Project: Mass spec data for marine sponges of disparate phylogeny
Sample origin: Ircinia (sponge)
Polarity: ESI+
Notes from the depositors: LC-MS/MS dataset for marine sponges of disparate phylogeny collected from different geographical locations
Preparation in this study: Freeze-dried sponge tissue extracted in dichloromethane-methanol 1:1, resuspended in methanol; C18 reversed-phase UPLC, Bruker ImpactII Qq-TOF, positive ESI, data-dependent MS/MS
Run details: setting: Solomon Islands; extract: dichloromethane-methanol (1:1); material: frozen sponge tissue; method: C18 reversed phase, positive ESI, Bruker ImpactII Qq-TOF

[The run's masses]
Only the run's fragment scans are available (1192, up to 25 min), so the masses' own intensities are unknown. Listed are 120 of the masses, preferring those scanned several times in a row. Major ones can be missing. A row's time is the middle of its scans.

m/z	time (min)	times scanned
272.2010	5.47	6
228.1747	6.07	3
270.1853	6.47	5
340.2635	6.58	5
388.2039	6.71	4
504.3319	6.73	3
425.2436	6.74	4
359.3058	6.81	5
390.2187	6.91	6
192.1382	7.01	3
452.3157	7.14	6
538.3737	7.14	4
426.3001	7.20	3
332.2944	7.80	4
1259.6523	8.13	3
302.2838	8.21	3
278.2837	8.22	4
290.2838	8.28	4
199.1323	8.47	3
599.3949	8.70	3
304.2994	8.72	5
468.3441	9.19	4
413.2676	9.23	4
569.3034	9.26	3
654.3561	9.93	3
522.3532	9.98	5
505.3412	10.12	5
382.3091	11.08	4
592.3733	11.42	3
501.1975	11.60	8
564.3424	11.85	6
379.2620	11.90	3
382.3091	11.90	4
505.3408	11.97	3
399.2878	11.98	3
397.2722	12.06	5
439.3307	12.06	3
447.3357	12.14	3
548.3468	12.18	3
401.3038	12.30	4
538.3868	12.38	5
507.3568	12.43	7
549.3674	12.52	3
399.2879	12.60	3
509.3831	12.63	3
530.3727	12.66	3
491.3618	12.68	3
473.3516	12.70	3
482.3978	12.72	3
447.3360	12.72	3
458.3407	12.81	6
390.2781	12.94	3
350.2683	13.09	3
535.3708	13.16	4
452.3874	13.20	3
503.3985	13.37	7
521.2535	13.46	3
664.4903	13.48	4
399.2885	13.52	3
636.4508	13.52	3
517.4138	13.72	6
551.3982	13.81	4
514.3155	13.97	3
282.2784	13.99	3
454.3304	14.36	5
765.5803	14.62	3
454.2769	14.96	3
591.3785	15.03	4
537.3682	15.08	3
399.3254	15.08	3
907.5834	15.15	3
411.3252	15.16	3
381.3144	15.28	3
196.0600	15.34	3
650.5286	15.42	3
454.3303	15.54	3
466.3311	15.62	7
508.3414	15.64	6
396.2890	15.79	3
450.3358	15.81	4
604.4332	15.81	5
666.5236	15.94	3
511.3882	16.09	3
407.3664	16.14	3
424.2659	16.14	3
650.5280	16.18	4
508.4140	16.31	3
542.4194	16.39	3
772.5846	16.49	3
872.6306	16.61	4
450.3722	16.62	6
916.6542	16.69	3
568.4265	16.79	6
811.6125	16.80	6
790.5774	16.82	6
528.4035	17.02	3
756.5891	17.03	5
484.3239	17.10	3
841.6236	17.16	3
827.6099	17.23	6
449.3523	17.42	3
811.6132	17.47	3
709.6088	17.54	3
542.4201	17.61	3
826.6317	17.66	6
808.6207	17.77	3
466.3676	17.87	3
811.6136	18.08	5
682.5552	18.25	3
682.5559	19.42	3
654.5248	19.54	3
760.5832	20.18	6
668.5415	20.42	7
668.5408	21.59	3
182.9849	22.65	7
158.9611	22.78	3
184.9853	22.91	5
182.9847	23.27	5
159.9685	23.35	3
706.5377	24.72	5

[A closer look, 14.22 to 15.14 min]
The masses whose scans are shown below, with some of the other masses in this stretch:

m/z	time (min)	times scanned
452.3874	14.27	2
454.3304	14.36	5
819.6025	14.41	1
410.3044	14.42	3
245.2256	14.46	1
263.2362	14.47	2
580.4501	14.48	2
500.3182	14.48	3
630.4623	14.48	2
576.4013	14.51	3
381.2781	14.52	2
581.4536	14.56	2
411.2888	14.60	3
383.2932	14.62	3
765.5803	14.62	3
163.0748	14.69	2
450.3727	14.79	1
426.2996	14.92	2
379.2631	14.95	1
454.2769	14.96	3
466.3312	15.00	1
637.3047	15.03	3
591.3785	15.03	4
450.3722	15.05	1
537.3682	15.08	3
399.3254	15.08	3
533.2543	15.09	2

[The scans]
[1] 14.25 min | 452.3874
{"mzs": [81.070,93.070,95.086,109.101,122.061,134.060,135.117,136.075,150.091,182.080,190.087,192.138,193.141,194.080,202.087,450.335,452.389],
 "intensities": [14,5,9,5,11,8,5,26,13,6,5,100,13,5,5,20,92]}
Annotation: Candidate ion formulas, none certain: C31H50NO+ 0.63. Top candidate: [M+H]+ of C31H49NO. Assuming C31H50NO+: fragments: 192.138 C12H18NO+, 150.091 C9H12NO+, 136.075 C8H10NO+, 135.117 C10H15+, 134.060 C8H8NO+, 122.061 C7H8NO+, 109.101 C8H13+, 95.086 C7H11+, 93.070 C7H9+, 81.070 C6H9+. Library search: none.

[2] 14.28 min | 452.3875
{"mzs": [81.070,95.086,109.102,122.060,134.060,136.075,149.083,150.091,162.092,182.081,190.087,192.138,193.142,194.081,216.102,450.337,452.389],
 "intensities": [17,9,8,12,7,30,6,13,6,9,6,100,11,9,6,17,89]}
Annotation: Candidate ion formulas, none certain: C31H50NO+ 0.62. Top candidate: [M+H]+ of C31H49NO. Assuming C31H50NO+: peaks explained: 192.138 C12H18NO+, 150.091 C9H12NO+, 136.075 C8H10NO+, 134.060 C8H8NO+, 122.060 C7H8NO+, 95.086 C7H11+, 81.070 C6H9+. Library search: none.

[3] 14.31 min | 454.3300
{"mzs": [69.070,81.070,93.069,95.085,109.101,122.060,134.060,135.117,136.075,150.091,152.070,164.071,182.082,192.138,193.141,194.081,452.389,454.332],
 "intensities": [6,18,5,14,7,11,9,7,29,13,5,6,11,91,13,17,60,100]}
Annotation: Likely formula C29H43NO3 ([M+H]+, ion C29H44NO3+). (p = 0.72).
Candidates for C29H43NO3 [M+H]+, with the chance of each:
  COC(=O)c1ccc(OC)c(N(CC=C(C)CCC=C(C)C)CC=C(C)CCC=C(C)C)c1 0.10
  none of these 0.90
Fragment ions:
  69.070 C5H9+
  81.070 C6H9+
  93.069 C7H9+
  95.085 C7H11+
  109.101 C8H13+
  122.060 C7H8NO+
  134.060 C8H8NO+
  135.117 C10H15+
  136.075 C8H10NO+
  150.091 C9H12NO+
  152.070 C8H10NO2+
  164.071 C9H10NO2+
  192.138 C12H18NO+
  194.081 C10H12NO3+
  454.332 C29H44NO3+ precursor

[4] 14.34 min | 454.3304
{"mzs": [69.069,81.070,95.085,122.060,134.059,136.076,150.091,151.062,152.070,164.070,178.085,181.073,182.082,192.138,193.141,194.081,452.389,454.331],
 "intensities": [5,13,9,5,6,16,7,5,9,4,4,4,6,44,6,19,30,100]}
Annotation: Likely formula C29H43NO3 ([M+H]+, ion C29H44NO3+). (p = 0.72).
Candidates for C29H43NO3 [M+H]+, with the chance of each:
  COC(=O)c1ccc(OC)c(N(CC=C(C)CCC=C(C)C)CC=C(C)CCC=C(C)C)c1 0.10
  none of these 0.90
Fragment ions:
  69.069 C5H9+
  81.070 C6H9+
  95.085 C7H11+
  122.060 C7H8NO+
  134.059 C8H8NO+
  136.076 C8H10NO+
  150.091 C9H12NO+
  151.062 C8H9NO2+•
  152.070 C8H10NO2+
  164.070 C9H10NO2+
  178.085 C10H12NO2+
  182.082 C9H12NO3+
  192.138 C12H18NO+
  194.081 C10H12NO3+
  454.331 C29H44NO3+ precursor

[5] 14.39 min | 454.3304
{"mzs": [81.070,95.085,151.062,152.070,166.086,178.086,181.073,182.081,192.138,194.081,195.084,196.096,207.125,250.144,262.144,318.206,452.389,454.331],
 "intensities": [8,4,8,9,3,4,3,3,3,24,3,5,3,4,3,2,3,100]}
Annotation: Likely formula C29H43NO3 ([M+H]+, ion C29H44NO3+). (p = 0.96). Likely class: Prenol lipids.
Fragment ions:
  81.070 C6H9+
  95.085 C7H11+
  151.062 C8H9NO2+•
  152.070 C8H10NO2+
  166.086 C9H12NO2+
  178.086 C10H12NO2+
  181.073 C9H11NO3+•
  182.081 C9H12NO3+
  192.138 C12H18NO+
  194.081 C10H12NO3+
  196.096 C10H14NO3+
  207.125 C12H17NO2+•
  250.144 C14H20NO3+
  262.144 C15H20NO3+
  318.206 C19H28NO3+
  454.331 C29H44NO3+ precursor

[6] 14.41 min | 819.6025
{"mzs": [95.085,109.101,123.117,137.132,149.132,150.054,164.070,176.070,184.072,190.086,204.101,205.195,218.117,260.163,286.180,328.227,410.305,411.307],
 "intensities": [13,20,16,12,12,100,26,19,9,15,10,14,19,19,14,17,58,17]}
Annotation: Likely formula C27H39NO2 ([2M+H]+, ion C54H79N2O4+). (p = 0.83). Likely class: Prenol lipids. Another ion of the same compound would help confirm this.
Fragment ions:
  95.085 C7H11+
  109.101 C8H13+
  123.117 C9H15+
  137.132 C10H17+
  149.132 C11H17+
  150.054 C8H8NO2+
  164.070 C9H10NO2+
  176.070 C10H10NO2+
  190.086 C11H12NO2+
  204.101 C12H14NO2+
  205.195 C15H25+
  218.117 C13H16NO2+
  260.163 C16H22NO2+
  286.180 C18H24NO2+
  328.227 C21H30NO2+
  410.305 C27H40NO2+

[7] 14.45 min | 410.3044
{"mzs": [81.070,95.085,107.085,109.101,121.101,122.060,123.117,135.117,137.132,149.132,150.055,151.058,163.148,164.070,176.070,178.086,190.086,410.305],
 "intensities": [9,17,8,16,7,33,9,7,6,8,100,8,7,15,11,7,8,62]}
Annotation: Appears at about the same time as scan 6, and the two masses fit one molecule, C27H39NO2, as [2M+H]+ there and [M+H]+ here. That would make the ion C27H40NO2+.
Fragment ions:
  81.070 C6H9+
  95.085 C7H11+
  107.085 C8H11+
  109.101 C8H13+
  121.101 C9H13+
  123.117 C9H15+
  135.117 C10H15+
  137.132 C10H17+
  149.132 C11H17+
  150.055 C8H8NO2+
  163.148 C12H19+
  164.070 C9H10NO2+
  176.070 C10H10NO2+
  178.086 C10H12NO2+
  190.086 C11H12NO2+
  410.305 C27H40NO2+ precursor

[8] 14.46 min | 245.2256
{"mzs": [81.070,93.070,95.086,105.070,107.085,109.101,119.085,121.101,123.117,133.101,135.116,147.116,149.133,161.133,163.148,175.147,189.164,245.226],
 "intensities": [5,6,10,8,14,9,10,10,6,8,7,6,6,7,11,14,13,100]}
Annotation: Ion formula C18H29+; adduct and structure open. (p = 1.00).
Fragment ions:
  81.070 C6H9+
  93.070 C7H9+
  95.086 C7H11+
  105.070 C8H9+
  107.085 C8H11+
  109.101 C8H13+
  119.085 C9H11+
  121.101 C9H13+
  123.117 C9H15+
  133.101 C10H13+
  135.116 C10H15+
  147.116 C11H15+
  149.133 C11H17+
  161.133 C12H17+
  163.148 C12H19+
  175.147 C13H19+
  189.164 C14H21+
  245.226 C18H29+ precursor

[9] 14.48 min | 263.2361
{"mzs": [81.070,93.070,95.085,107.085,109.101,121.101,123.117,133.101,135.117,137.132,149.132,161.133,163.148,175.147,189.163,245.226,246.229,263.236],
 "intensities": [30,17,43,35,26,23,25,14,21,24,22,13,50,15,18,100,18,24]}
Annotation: A weak lead: FA 18:2, C18H32O2, [M+H-H2O]+. (p = 0.67).
Fragment ions:
  81.070 C6H9+
  93.070 C7H9+
  95.085 C7H11+
  107.085 C8H11+
  109.101 C8H13+
  121.101 C9H13+
  123.117 C9H15+
  133.101 C10H13+
  135.117 C10H15+
  137.132 C10H17+
  149.132 C11H17+
  161.133 C12H17+
  163.148 C12H19+
  175.147 C13H19+
  189.163 C14H21+
  245.226 C18H29+
  263.236 C18H31O+ precursor

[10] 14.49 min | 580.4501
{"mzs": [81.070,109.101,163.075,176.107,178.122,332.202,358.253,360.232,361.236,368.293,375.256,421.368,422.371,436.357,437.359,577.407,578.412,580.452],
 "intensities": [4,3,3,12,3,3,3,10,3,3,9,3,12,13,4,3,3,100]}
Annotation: Low-mass fragments fit 109.101 C8H13+, 81.070 C6H9+. No formula scored well. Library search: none.

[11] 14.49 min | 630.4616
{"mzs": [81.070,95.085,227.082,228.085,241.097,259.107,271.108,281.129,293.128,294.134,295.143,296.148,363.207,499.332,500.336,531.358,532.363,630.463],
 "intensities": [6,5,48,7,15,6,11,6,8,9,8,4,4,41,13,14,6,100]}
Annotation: Low-mass fragments fit 95.085 C7H11+, 81.070 C6H9+. No formula scored well. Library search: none.

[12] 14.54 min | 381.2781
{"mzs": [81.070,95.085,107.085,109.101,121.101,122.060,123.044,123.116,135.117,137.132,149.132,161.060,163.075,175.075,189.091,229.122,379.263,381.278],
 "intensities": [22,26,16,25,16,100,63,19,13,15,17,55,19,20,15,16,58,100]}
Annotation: Ion formula C26H37O2+; adduct and structure open. (p = 0.92). Likely class: Prenol lipids.
Fragment ions:
  81.070 C6H9+
  95.085 C7H11+
  107.085 C8H11+
  109.101 C8H13+
  121.101 C9H13+
  123.044 C7H7O2+
  123.116 C9H15+
  135.117 C10H15+
  137.132 C10H17+
  149.132 C11H17+
  161.060 C10H9O2+
  163.075 C10H11O2+
  175.075 C11H11O2+
  189.091 C12H13O2+
  229.122 C15H17O2+
  381.278 C26H37O2+ precursor

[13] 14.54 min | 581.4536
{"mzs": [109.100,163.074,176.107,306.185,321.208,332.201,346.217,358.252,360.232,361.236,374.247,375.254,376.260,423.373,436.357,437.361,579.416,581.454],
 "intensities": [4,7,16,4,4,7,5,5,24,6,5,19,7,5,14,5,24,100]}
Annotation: Low-mass fragments fit 109.100 C8H13+. No formula scored well. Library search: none.

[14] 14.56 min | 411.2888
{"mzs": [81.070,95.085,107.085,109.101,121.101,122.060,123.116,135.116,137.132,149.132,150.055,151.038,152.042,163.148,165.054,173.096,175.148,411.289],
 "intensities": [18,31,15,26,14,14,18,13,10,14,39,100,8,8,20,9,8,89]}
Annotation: Likely formula C27H38O3 ([M+H]+, ion C27H39O3+). (p = 0.84).
Fragment ions:
  81.070 C6H9+
  95.085 C7H11+
  107.085 C8H11+
  109.101 C8H13+
  121.101 C9H13+
  123.116 C9H15+
  135.116 C10H15+
  137.132 C10H17+
  149.132 C11H17+
  151.038 C8H7O3+
  163.148 C12H19+
  165.054 C9H9O3+
  173.096 C12H13O+
  175.148 C13H19+
  411.289 C27H39O3+ precursor

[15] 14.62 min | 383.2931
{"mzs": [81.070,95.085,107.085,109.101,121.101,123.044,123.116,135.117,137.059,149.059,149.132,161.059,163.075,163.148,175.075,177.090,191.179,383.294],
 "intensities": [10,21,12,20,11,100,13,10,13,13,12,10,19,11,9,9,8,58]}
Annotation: Ion formula C26H39O2+; adduct and structure open. (p = 1.00). Likely class: Prenol lipids.
Fragment ions:
  81.070 C6H9+
  95.085 C7H11+
  107.085 C8H11+
  109.101 C8H13+
  121.101 C9H13+
  123.044 C7H7O2+
  123.116 C9H15+
  135.117 C10H15+
  137.059 C8H9O2+
  149.059 C9H9O2+
  149.132 C11H17+
  161.059 C10H9O2+
  163.075 C10H11O2+
  163.148 C12H19+
  175.075 C11H11O2+
  177.090 C11H13O2+
  191.179 C14H23+
  383.294 C26H39O2+ precursor

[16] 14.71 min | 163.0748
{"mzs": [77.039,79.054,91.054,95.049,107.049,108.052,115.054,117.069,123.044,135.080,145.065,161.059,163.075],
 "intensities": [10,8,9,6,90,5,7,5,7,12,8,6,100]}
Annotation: Ion formula C10H11O2+; adduct and structure open. (p = 1.00).
Fragment ions:
  77.039 C6H5+
  79.054 C6H7+
  91.054 C7H7+
  95.049 C6H7O+
  107.049 C7H7O+
  115.054 C9H7+
  117.069 C9H9+
  123.044 C7H7O2+
  135.080 C9H11O+
  145.065 C10H9O+
  163.075 C10H11O2+ precursor

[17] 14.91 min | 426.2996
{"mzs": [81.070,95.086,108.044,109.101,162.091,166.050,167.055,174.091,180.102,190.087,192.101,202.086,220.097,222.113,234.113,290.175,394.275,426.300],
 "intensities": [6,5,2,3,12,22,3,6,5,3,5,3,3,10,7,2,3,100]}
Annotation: Likely formula C27H39NO3 ([M+H]+, ion C27H40NO3+). (p = 0.87).
Candidates for C27H39NO3 [M+H]+, with the chance of each:
  CC(C)=CCCC(C)=CCCC(C)=CCCC(C)=CCc1cc(C(=O)O)cc(O)c1N (in silico) 0.11
  none of these 0.89
Fragment ions:
  81.070 C6H9+
  95.086 C7H11+
  108.044 C6H6NO+
  109.101 C8H13+
  162.091 C10H12NO+
  166.050 C8H8NO3+
  174.091 C11H12NO+
  180.102 C10H14NO2+
  190.087 C11H12NO2+
  192.101 C11H14NO2+
  202.086 C12H12NO2+
  220.097 C12H14NO3+
  222.113 C12H16NO3+
  234.113 C13H16NO3+
  290.175 C17H24NO3+
  394.275 C26H36NO2+
  426.300 C27H40NO3+ precursor

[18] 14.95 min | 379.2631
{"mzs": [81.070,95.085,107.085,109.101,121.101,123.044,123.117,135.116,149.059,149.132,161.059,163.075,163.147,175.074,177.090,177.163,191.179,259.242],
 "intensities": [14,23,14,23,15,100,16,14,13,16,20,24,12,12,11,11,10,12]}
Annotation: Tentative composition C26H35O2+. (p = 0.76).
Fragment ions:
  81.070 C6H9+
  95.085 C7H11+
  107.085 C8H11+
  109.101 C8H13+
  121.101 C9H13+
  123.044 C7H7O2+
  123.117 C9H15+
  135.116 C10H15+
  149.059 C9H9O2+
  149.132 C11H17+
  161.059 C10H9O2+
  163.075 C10H11O2+
  163.147 C12H19+
  175.074 C11H11O2+
  177.090 C11H13O2+
  177.163 C13H21+
  191.179 C14H23+
  259.242 C19H31+

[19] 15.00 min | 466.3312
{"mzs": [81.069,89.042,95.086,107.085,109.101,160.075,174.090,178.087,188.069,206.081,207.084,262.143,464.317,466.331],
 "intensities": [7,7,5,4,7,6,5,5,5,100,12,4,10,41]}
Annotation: Low-mass fragments fit 109.101 C8H13+, 81.069 C6H9+. No formula scored well. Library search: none.

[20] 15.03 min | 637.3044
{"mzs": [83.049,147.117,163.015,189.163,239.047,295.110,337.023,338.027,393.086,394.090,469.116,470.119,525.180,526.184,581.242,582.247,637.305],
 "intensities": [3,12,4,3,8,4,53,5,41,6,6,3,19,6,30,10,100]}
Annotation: Tentative composition C33H51O8P2+. (p = 0.58).
Candidates for C33H50O8P2 [M+H]+, with the chance of each:
  CC(C)(C)c1ccc(OP2(=O)OCC3(CO2)COP(=O)(Oc2ccc(C(C)(C)C)cc2C(C)(C)C)OC3)c(C(C)(C)C)c1 0.47
  none of these 0.53
Fragment ions:
  83.049 C5H7O+
  147.117 C11H15+
  163.015 C5H8O4P+
  189.163 C14H21+
  239.047 C11H12O4P+
  295.110 C22H15O+
  337.023 C11H15O8P2+
  393.086 C15H23O8P2+
  469.116 C21H27O8P2+
  525.180 C25H35O8P2+
  581.242 C29H43O8P2+
  637.305 C33H51O8P2+ precursor

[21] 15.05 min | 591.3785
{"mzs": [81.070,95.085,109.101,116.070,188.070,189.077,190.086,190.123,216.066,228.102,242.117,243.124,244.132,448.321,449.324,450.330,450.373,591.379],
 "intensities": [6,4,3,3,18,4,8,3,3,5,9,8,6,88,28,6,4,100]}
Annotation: Likely formula C36H50N2O5 ([M+H]+, ion C36H51N2O5+). (p = 0.94).
Fragment ions:
  81.070 C6H9+
  95.085 C7H11+
  188.070 C11H10NO2+
  190.086 C11H12NO2+
  228.102 C14H14NO2+
  242.117 C15H16NO2+
  244.132 C15H18NO2+
  448.321 C30H42NO2+
  450.373 C31H48NO+
  591.379 C36H51N2O5+ precursor

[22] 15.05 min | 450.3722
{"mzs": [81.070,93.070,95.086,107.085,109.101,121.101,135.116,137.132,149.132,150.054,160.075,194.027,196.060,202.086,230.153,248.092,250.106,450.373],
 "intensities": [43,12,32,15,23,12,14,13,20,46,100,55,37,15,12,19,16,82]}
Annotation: Low-mass fragments fit 149.132 C11H17+, 137.132 C10H17+, 135.116 C10H15+, 121.101 C9H13+, 109.101 C8H13+, 107.085 C8H11+, 95.086 C7H11+, 93.070 C7H9+, 81.070 C6H9+. No formula scored well. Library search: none.

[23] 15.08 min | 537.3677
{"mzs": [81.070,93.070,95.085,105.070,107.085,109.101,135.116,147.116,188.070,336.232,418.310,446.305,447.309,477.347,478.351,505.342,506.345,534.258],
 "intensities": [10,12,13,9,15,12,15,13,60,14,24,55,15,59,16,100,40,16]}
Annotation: Likely formula C33H48N2O4 ([M+H]+, ion C33H49N2O4+). (p = 0.94).
Fragment ions:
  81.070 C6H9+
  93.070 C7H9+
  95.085 C7H11+
  105.070 C8H9+
  107.085 C8H11+
  109.101 C8H13+
  135.116 C10H15+
  147.116 C11H15+
  188.070 C11H10NO2+
  336.232 C23H30NO+
  418.310 C29H40NO+
  446.305 C30H40NO2+
  477.347 C31H45N2O2+
  505.342 C32H45N2O3+

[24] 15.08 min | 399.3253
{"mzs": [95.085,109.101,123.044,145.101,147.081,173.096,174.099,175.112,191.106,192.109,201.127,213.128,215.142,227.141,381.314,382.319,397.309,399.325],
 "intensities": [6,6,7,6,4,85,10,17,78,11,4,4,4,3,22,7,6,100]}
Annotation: Likely formula C27H42O2 ([M+H]+, ion C27H43O2+). (p = 0.89).
Candidates for C27H42O2 [M+H]+, with the chance of each:
  CC(C)CCCC(C)C1CCC2C3=C(CCC21C)C1(C)CCC(O)CC1=CC3=O 0.44
  CC1=C(C=CC2=CCCC3(C)C2CCC3C(C)CCCC(C)C)CC(O)CC1=O 0.06
  none of these 0.50
Fragment ions:
  95.085 C7H11+
  109.101 C8H13+
  123.044 C7H7O2+
  145.101 C11H13+
  147.081 C10H11O+
  173.096 C12H13O+
  175.112 C12H15O+
  191.106 C12H15O2+
  201.127 C14H17O+
  215.142 C15H19O+
  381.314 C27H41O+
  399.325 C27H43O2+ precursor

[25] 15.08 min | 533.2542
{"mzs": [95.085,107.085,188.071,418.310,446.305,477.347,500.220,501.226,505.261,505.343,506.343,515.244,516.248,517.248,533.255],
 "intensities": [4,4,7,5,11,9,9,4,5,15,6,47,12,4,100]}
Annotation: Tentative composition C33H33N4O3+. (p = 0.60).
Fragment ions:
  95.085 C7H11+
  107.085 C8H11+
  188.071 C11H10NO2+
  500.220 C32H28N4O2+•
  515.244 C33H31N4O2+
  533.255 C33H33N4O3+ precursor

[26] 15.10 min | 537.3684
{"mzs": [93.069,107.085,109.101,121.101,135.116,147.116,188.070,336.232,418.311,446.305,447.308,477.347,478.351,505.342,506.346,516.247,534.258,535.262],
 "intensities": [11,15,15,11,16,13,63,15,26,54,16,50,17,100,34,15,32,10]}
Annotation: Likely formula C33H48N2O4 ([M+H]+, ion C33H49N2O4+). (p = 0.94).
Fragment ions:
  93.069 C7H9+
  107.085 C8H11+
  109.101 C8H13+
  121.101 C9H13+
  135.116 C10H15+
  147.116 C11H15+
  188.070 C11H10NO2+
  336.232 C23H30NO+
  418.311 C29H40NO+
  446.305 C30H40NO2+
  477.347 C31H45N2O2+
  505.342 C32H45N2O3+

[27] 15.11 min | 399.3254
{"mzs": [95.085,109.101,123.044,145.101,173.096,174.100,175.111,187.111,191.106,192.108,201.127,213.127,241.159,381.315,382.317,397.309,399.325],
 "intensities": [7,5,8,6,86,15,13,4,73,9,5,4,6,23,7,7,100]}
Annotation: Likely formula C27H42O2 ([M+H]+, ion C27H43O2+). (p = 0.89). Likely class: Steroids and steroid derivatives.
Candidates for C27H42O2 [M+H]+, with the chance of each:
  CC(C)CCCC(C)C1CCC2C3=C(CCC21C)C1(C)CCC(O)CC1=CC3=O 0.44
  CC1=C(C=CC2=CCCC3(C)C2CCC3C(C)CCCC(C)C)CC(O)CC1=O 0.06
  none of these 0.50
Fragment ions:
  95.085 C7H11+
  109.101 C8H13+
  123.044 C7H7O2+
  145.101 C11H13+
  173.096 C12H13O+
  175.111 C12H15O+
  187.111 C13H15O+
  191.106 C12H15O2+
  201.127 C14H17O+
  213.127 C15H17O+
  241.159 C17H21O+
  381.315 C27H41O+
  399.325 C27H43O2+ precursor

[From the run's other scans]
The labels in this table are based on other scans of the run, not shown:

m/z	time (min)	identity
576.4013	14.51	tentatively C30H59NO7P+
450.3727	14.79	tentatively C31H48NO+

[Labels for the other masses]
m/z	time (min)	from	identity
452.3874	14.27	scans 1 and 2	unassigned
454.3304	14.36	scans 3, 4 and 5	probably C29H43NO3 [M+H]+
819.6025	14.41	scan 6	probably C27H39NO2 [2M+H]+
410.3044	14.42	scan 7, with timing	probably [M+H]+ of the molecule that gives 819.6025 (C27H39NO2)
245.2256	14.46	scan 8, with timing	probably [M+H-2H2O]+ of the molecule that gives 263.2362 (tentatively FA 18:2)
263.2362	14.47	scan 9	tentatively FA 18:2, C18H32O2 [M+H-H2O]+
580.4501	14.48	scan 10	unassigned
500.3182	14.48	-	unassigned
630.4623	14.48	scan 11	unassigned
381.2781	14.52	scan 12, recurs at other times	C26H37O2+ (perhaps background, or a peak's tail)
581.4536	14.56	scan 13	unassigned
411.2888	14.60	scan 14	probably C27H38O3 [M+H]+
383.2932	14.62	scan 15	C26H39O2+
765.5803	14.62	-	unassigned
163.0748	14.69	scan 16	C10H11O2+
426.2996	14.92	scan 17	probably C27H39NO3 [M+H]+
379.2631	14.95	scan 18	tentatively C26H35O2+
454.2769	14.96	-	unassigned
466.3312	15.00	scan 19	unassigned
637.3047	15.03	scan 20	tentatively C33H51O8P2+
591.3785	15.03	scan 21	probably C36H50N2O5 [M+H]+
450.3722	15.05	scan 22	unassigned
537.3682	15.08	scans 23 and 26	probably C33H48N2O4 [M+H]+
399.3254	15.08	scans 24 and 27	probably C27H42O2 [M+H]+
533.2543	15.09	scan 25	tentatively C33H33N4O3+

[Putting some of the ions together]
- At 14.41 min, 2 masses probably come from one molecule, C27H39NO2: 819.6025 [2M+H]+ and 410.3044 [M+H]+.
- At 14.47 min, 2 masses probably come from one molecule, tentatively FA 18:2 (C18H32O2): 263.2362 [M+H-H2O]+ and 245.2256 [M+H-2H2O]+.